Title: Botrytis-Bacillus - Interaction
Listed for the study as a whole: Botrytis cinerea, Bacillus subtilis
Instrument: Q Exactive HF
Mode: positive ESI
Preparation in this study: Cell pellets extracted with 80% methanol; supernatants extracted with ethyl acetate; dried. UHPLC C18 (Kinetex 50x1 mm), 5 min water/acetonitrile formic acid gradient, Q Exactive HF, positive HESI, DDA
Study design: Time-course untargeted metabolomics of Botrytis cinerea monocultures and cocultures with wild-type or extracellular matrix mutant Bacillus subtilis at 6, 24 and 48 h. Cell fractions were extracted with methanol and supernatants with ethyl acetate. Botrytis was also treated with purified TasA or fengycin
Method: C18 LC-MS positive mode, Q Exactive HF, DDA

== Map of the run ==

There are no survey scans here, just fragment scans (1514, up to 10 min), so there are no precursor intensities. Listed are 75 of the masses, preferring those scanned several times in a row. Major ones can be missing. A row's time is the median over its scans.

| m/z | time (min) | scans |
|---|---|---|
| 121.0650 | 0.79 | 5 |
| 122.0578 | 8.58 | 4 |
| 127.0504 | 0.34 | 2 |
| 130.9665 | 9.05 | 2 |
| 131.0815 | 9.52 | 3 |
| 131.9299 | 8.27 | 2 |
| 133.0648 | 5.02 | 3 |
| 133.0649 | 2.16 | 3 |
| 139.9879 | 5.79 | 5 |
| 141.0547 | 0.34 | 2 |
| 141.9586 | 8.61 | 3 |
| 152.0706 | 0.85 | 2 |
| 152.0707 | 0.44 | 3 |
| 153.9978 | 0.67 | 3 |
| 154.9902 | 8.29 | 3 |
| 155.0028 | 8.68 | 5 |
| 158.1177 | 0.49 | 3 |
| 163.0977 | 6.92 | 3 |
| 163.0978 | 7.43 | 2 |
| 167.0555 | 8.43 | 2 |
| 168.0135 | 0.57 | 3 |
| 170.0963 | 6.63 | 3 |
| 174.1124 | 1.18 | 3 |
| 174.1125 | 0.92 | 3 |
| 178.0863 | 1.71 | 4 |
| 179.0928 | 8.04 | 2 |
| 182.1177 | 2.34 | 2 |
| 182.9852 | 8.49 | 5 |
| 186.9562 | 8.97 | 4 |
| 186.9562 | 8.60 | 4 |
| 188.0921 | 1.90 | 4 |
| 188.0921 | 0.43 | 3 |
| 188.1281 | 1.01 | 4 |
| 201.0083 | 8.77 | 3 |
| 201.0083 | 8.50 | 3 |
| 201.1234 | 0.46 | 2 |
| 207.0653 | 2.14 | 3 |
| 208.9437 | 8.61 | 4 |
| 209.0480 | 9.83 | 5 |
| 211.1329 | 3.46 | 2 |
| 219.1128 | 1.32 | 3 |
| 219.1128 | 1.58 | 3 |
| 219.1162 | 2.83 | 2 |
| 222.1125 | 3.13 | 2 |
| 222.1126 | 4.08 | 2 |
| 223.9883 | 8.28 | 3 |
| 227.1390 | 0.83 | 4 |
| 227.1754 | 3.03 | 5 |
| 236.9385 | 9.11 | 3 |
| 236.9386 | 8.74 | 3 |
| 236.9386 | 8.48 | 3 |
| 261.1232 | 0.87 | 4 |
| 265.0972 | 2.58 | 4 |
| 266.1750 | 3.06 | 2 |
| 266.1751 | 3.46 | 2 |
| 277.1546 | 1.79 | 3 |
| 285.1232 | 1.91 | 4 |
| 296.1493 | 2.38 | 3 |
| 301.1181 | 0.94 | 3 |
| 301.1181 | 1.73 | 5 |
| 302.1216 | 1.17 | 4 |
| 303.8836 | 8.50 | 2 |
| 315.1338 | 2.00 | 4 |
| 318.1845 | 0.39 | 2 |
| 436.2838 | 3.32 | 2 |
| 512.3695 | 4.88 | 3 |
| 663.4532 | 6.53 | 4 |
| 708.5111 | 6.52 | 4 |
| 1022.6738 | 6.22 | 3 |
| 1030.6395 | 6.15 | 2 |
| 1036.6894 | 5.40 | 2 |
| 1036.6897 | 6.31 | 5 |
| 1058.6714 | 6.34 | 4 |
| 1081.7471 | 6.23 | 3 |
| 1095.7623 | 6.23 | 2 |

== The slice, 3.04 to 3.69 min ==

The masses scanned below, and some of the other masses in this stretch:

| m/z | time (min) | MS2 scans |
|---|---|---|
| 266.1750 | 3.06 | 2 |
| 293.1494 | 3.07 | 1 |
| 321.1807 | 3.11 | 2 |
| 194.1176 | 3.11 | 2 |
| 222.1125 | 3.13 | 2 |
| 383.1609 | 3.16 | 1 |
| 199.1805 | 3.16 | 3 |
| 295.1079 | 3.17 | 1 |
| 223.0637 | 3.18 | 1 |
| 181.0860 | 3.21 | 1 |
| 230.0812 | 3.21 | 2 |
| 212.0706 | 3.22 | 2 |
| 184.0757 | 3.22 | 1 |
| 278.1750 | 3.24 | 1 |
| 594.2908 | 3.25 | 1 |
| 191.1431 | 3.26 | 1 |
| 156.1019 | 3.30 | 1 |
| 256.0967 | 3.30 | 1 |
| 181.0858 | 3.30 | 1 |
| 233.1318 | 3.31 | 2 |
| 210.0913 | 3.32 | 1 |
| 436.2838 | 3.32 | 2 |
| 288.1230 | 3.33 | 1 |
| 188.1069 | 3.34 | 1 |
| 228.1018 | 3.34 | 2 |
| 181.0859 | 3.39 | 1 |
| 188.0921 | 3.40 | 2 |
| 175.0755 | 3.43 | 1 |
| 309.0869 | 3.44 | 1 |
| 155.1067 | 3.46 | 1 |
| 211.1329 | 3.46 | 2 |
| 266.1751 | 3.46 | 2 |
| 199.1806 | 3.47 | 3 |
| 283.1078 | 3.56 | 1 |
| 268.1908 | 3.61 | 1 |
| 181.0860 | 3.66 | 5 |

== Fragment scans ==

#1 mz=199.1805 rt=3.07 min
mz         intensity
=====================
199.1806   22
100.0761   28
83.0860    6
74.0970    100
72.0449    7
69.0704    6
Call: The ion is C11H23N2O+. May be an in-source fragment.
Assigned peaks:
- 199.1806: precursor
- 100.0761: C5H10NO+ (C6H13N lost)
- 83.0860: C6H11+ (C5H12N2O lost)
- 74.0970: C4H12N+ (C7H11NO lost)
- 72.0449: C3H6NO+ (C8H17N lost)
- 69.0704: C5H9+ (C6H14N2O lost)

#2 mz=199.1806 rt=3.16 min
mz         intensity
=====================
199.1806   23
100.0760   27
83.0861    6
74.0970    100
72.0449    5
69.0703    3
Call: The ion is C11H23N2O+. Class: Organic carbonic acids and derivatives. May be an in-source fragment.
Assigned peaks:
- 199.1806: precursor
- 100.0760: C5H10NO+ (C6H13N lost)
- 83.0861: C6H11+ (C5H12N2O lost)
- 74.0970: C4H12N+ (C7H11NO lost)
- 72.0449: C3H6NO+ (C8H17N lost)

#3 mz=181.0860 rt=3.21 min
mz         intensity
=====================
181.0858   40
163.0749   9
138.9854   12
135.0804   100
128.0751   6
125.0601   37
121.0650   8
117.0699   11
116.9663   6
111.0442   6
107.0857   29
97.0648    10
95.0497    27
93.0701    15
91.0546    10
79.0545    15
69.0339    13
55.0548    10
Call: The ion is C10H13O3+.
Assigned peaks:
- 181.0858: precursor
- 163.0749: C10H11O2+ (H2O lost)
- 135.0804: C9H11O+ (CH2O2 lost)
- 125.0601: C7H9O2+ (C3H4O lost)
- 121.0650: C8H9O+ (C2H4O2 lost)
- 117.0699: C9H9+ (CH2O2 + H2O lost)
- 111.0442: C6H7O2+ (C4H6O lost)
- 107.0857: C8H11+ (C2H2O3 lost)
- 97.0648: C6H9O+ (C4H4O2 lost)
- 95.0497: C6H7O+ (C4H6O2 lost)
- 93.0701: C7H9+ (C3H4O3 lost)
- 91.0546: C7H7+ (C3H6O3 lost)
- 79.0545: C6H7+ (C4H6O3 lost)
- 69.0339: C4H5O+ (C6H8O2 lost)
- 55.0548: C4H7+ (C6H6O3 lost)

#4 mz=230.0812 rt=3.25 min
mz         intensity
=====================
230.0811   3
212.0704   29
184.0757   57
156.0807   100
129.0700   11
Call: Formula C13H11NO3 ([M+H]+), rings plus double bonds: 9. No structure assigned.
Assigned peaks:
- 230.0811: precursor
- 212.0704: C13H10NO2+ (H2O lost)
- 184.0757: C12H10NO+ (CH2O2 lost)
- 156.0807: C11H10N+ (C2H2O3 lost)
- 129.0700: C10H9+ (C3H3NO3 lost)

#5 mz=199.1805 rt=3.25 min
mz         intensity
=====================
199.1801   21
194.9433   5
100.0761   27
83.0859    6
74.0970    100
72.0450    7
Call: The ion is C11H23N2O+. Class: Organic carbonic acids and derivatives. May be an in-source fragment.
Assigned peaks:
- 199.1801: precursor
- 100.0761: C5H10NO+ (C6H13N lost)
- 83.0859: C6H11+ (C5H12N2O lost)
- 74.0970: C4H12N+ (C7H11NO lost)
- 72.0450: C3H6NO+ (C8H17N lost)

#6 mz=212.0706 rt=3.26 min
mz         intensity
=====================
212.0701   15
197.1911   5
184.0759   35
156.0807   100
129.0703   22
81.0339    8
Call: Comes out with scan 4, and the two masses fit one molecule, C13H11NO3, as [M+H]+ there and [M+H-H2O]+ here. The ion is then C13H10NO2+.
Assigned peaks:
- 212.0701: precursor
- 184.0759: C12H10NO+ (CO lost)
- 156.0807: C11H10N+ (C2O2 lost)
- 129.0703: C10H9+ (C3HNO2 lost)
- 81.0339: C5H5O+ (C8H5NO lost)

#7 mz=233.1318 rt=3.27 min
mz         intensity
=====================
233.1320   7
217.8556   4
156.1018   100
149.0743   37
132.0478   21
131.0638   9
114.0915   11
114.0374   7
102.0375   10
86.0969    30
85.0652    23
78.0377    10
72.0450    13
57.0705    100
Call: Ion C10H21N2O2S+, likely [M+H]+ of C10H20N2O2S; structure open.
Ranked candidates for C10H20N2O2S [M+H]+:
- CCC(C)C(=O)NCCC(=O)NCCS (in silico) (0.15)
- something else (0.85)
Assigned peaks:
- 233.1320: precursor
- 156.1018: C8H14NO2+ (C2H7NS lost)
- 149.0743: C5H13N2OS+ (C5H8O lost)
- 132.0478: C5H10NOS+ (C5H11NO lost)
- 131.0638: C5H11N2S+ (C5H10O2 lost)
- 114.0915: C6H12NO+ (C4H9NOS lost)
- 114.0374: C5H8NS+ (C5H13NO2 lost)
- 102.0375: C4H8NS+ (C6H13NO2 lost)
- 86.0969: C5H12N+ (C5H9NO2S lost)
- 85.0652: C5H9O+ (C5H12N2OS lost)
- 78.0377: C2H8NS+ (C8H13NO2 lost)
- 72.0450: C3H6NO+ (C7H15NOS lost)
- 57.0705: C4H9+ (C6H12N2O2S lost)

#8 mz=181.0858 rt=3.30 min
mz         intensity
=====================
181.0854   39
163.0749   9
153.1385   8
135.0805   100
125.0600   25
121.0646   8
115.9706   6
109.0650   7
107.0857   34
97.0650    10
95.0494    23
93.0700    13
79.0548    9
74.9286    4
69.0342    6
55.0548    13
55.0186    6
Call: The ion is C10H13O3+.
Assigned peaks:
- 181.0854: precursor
- 163.0749: C10H11O2+ (H2O lost)
- 135.0805: C9H11O+ (CH2O2 lost)
- 125.0600: C7H9O2+ (C3H4O lost)
- 121.0646: C8H9O+ (C2H4O2 lost)
- 109.0650: C7H9O+ (C3H4O2 lost)
- 107.0857: C8H11+ (C2H2O3 lost)
- 97.0650: C6H9O+ (C4H4O2 lost)
- 95.0494: C6H7O+ (C4H6O2 lost)
- 93.0700: C7H9+ (C3H4O3 lost)
- 79.0548: C6H7+ (C4H6O3 lost)
- 69.0342: C4H5O+ (C6H8O2 lost)
- 55.0548: C4H7+ (C6H6O3 lost)
- 55.0186: C3H3O+ (C7H10O2 lost)

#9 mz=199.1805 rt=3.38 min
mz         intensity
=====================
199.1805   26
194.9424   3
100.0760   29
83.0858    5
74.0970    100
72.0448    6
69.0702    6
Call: Ion C11H23N2O+, likely [M+H]+ of C11H22N2O; structure open.
Ranked candidates for C11H22N2O [M+H]+:
- 3-cyclohexyl-1,1-diethylurea, CCN(CC)C(=O)NC1CCCCC1 (0.20)
- something else (0.80)
Assigned peaks:
- 199.1805: precursor
- 100.0760: C5H10NO+ (C6H13N lost)
- 83.0858: C6H11+ (C5H12N2O lost)
- 74.0970: C4H12N+ (C7H11NO lost)
- 72.0448: C3H6NO+ (C8H17N lost)
- 69.0702: C5H9+ (C6H14N2O lost)

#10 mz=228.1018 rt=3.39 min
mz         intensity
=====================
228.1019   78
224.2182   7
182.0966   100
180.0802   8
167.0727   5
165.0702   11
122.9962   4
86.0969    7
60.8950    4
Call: The ion is C14H14NO2+.
Assigned peaks:
- 228.1019: precursor
- 182.0966: C13H12N+ (CH2O2 lost)
- 180.0802: C13H10N+ (CH4O2 lost)
- 165.0702: C13H9+ (CH5NO2 lost)

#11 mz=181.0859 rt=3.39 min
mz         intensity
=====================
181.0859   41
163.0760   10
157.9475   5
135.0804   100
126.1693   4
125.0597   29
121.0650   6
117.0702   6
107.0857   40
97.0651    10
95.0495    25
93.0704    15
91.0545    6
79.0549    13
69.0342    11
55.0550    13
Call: Level 3: related to the [M+H]+ ion of Terrein, CCCC1CC(=O)C(=O)C1=O, with +C2H2 (+26.0157 Da). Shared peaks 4, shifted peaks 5. Likely C10H12O3, observed as [M+H]+. Treat the relationship as a lead only.
Assigned peaks:
- 181.0859: precursor
- 163.0760: C10H11O2+ (H2O lost)
- 135.0804: C9H11O+ (CH2O2 lost)
- 121.0650: C8H9O+ (C2H4O2 lost)
- 117.0702: C9H9+ (CH2O2 + H2O lost)
- 107.0857: C8H11+ (C2H2O3 lost)
- 97.0651: C6H9O+ (C4H4O2 lost)
- 95.0495: C6H7O+ (C4H6O2 lost)
- 93.0704: C7H9+ (C3H4O3 lost)
- 91.0545: C7H7+ (C3H6O3 lost)
- 79.0549: C6H7+ (C4H6O3 lost)
- 69.0342: C4H5O+ (C6H8O2 lost)
- 55.0550: C4H7+ (C6H6O3 lost)

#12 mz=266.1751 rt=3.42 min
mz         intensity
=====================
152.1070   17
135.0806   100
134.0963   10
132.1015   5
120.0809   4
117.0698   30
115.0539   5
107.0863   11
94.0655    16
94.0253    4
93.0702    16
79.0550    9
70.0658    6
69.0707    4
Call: The ion is C15H24NO3+.
Assigned peaks:
- 152.1070: C9H14NO+ (C6H10O2 lost)
- 135.0806: C9H11O+ (C6H13NO2 lost)
- 134.0963: C9H12N+ (C6H12O3 lost)
- 132.1015: C6H14NO2+ (C9H10O lost)
- 117.0698: C9H9+ (C6H15NO3 lost)
- 115.0539: C9H7+
- 107.0863: C8H11+ (C7H13NO3 lost)
- 94.0655: C6H8N+ (C9H16O3 lost)
- 93.0702: C7H9+ (C8H15NO3 lost)
- 79.0550: C6H7+ (C9H17NO3 lost)
- 70.0658: C4H8N+ (C11H16O3 lost)
- 69.0707: C5H9+ (C10H15NO3 lost)

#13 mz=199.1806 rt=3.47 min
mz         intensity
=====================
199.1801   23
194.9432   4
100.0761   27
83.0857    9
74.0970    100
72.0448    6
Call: Ion C11H23N2O+, likely [M+H]+ of C11H22N2O; structure open. Class: Organic carbonic acids and derivatives.
Ranked candidates for C11H22N2O [M+H]+:
- 3-cyclohexyl-1,1-diethylurea, CCN(CC)C(=O)NC1CCCCC1 (0.20)
- something else (0.80)
Assigned peaks:
- 199.1801: precursor
- 100.0761: C5H10NO+ (C6H13N lost)
- 83.0857: C6H11+ (C5H12N2O lost)
- 74.0970: C4H12N+ (C7H11NO lost)
- 72.0448: C3H6NO+ (C8H17N lost)

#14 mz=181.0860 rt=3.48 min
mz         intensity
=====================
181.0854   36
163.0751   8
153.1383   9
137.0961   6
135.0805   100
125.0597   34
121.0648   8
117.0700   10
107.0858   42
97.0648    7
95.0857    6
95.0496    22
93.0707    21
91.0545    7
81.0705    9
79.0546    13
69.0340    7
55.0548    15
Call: The ion is C10H13O3+.
Assigned peaks:
- 181.0854: precursor
- 163.0751: C10H11O2+ (H2O lost)
- 137.0961: C9H13O+ (CO2 lost)
- 135.0805: C9H11O+ (CH2O2 lost)
- 125.0597: C7H9O2+ (C3H4O lost)
- 121.0648: C8H9O+ (C2H4O2 lost)
- 117.0700: C9H9+ (CH2O2 + H2O lost)
- 107.0858: C8H11+ (C2H2O3 lost)
- 97.0648: C6H9O+ (C4H4O2 lost)
- 95.0857: C7H11+ (C3H2O3 lost)
- 95.0496: C6H7O+ (C4H6O2 lost)
- 93.0707: C7H9+ (C3H4O3 lost)
- 91.0545: C7H7+ (C3H6O3 lost)
- 81.0705: C6H9+ (C4H4O3 lost)
- 79.0546: C6H7+ (C4H6O3 lost)
- 69.0340: C4H5O+ (C6H8O2 lost)
- 55.0548: C4H7+ (C6H6O3 lost)

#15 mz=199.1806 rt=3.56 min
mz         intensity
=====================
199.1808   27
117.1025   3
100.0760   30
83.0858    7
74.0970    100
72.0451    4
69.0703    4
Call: Ion C11H23N2O+, likely [M+H]+ of C11H22N2O; structure open. Class: Organic carbonic acids and derivatives.
Ranked candidates for C11H22N2O [M+H]+:
- 3-cyclohexyl-1,1-diethylurea, CCN(CC)C(=O)NC1CCCCC1 (0.20)
- something else (0.80)
Assigned peaks:
- 199.1808: precursor
- 100.0760: C5H10NO+ (C6H13N lost)
- 83.0858: C6H11+ (C5H12N2O lost)
- 74.0970: C4H12N+ (C7H11NO lost)
- 72.0451: C3H6NO+ (C8H17N lost)
- 69.0703: C5H9+ (C6H14N2O lost)

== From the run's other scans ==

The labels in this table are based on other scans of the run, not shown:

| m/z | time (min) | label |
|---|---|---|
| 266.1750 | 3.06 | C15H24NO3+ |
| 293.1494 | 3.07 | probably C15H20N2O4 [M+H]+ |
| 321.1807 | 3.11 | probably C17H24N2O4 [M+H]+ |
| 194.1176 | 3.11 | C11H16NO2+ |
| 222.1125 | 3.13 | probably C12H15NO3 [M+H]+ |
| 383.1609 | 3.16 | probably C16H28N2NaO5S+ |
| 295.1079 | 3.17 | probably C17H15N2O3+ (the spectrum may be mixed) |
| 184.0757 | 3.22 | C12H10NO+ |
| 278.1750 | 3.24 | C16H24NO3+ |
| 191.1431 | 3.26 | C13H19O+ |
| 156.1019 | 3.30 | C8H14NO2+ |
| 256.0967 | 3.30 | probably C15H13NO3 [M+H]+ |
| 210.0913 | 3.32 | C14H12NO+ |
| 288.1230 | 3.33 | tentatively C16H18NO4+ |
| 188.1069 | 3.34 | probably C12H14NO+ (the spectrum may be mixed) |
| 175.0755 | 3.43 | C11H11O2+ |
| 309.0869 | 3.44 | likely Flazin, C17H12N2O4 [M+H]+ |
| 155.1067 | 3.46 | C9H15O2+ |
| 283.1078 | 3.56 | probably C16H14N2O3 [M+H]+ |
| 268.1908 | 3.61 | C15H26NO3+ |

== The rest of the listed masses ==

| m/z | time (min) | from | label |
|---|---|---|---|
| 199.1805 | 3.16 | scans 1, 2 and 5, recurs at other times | C11H23N2O+ (perhaps background, or a peak's tail) |
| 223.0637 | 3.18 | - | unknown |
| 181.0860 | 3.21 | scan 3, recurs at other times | C10H13O3+ (perhaps background, or a peak's tail) |
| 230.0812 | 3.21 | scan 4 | probably C13H11NO3 [M+H]+ |
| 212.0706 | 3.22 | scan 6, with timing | probably [M+H-H2O]+ of the molecule that gives 230.0812 (C13H11NO3) |
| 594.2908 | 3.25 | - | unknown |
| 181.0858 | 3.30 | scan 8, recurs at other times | C10H13O3+ (perhaps background, or a peak's tail) |
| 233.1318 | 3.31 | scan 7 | probably C10H20N2O2S [M+H]+ |
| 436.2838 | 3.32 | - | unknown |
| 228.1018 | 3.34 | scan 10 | C14H14NO2+ |
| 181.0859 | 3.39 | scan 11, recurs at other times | probably C10H12O3 [M+H]+ (perhaps background, or a peak's tail) |
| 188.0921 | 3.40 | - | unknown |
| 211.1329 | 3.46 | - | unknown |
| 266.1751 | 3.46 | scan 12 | C15H24NO3+ |
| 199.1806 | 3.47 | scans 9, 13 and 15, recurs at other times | probably C11H22N2O [M+H]+ (perhaps background, or a peak's tail) |
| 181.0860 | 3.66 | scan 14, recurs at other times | C10H13O3+ (perhaps background, or a peak's tail) |

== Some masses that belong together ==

- At 3.21 min, 2 masses probably come from one molecule, C13H11NO3: 230.0812 [M+H]+ and 212.0706 [M+H-H2O]+.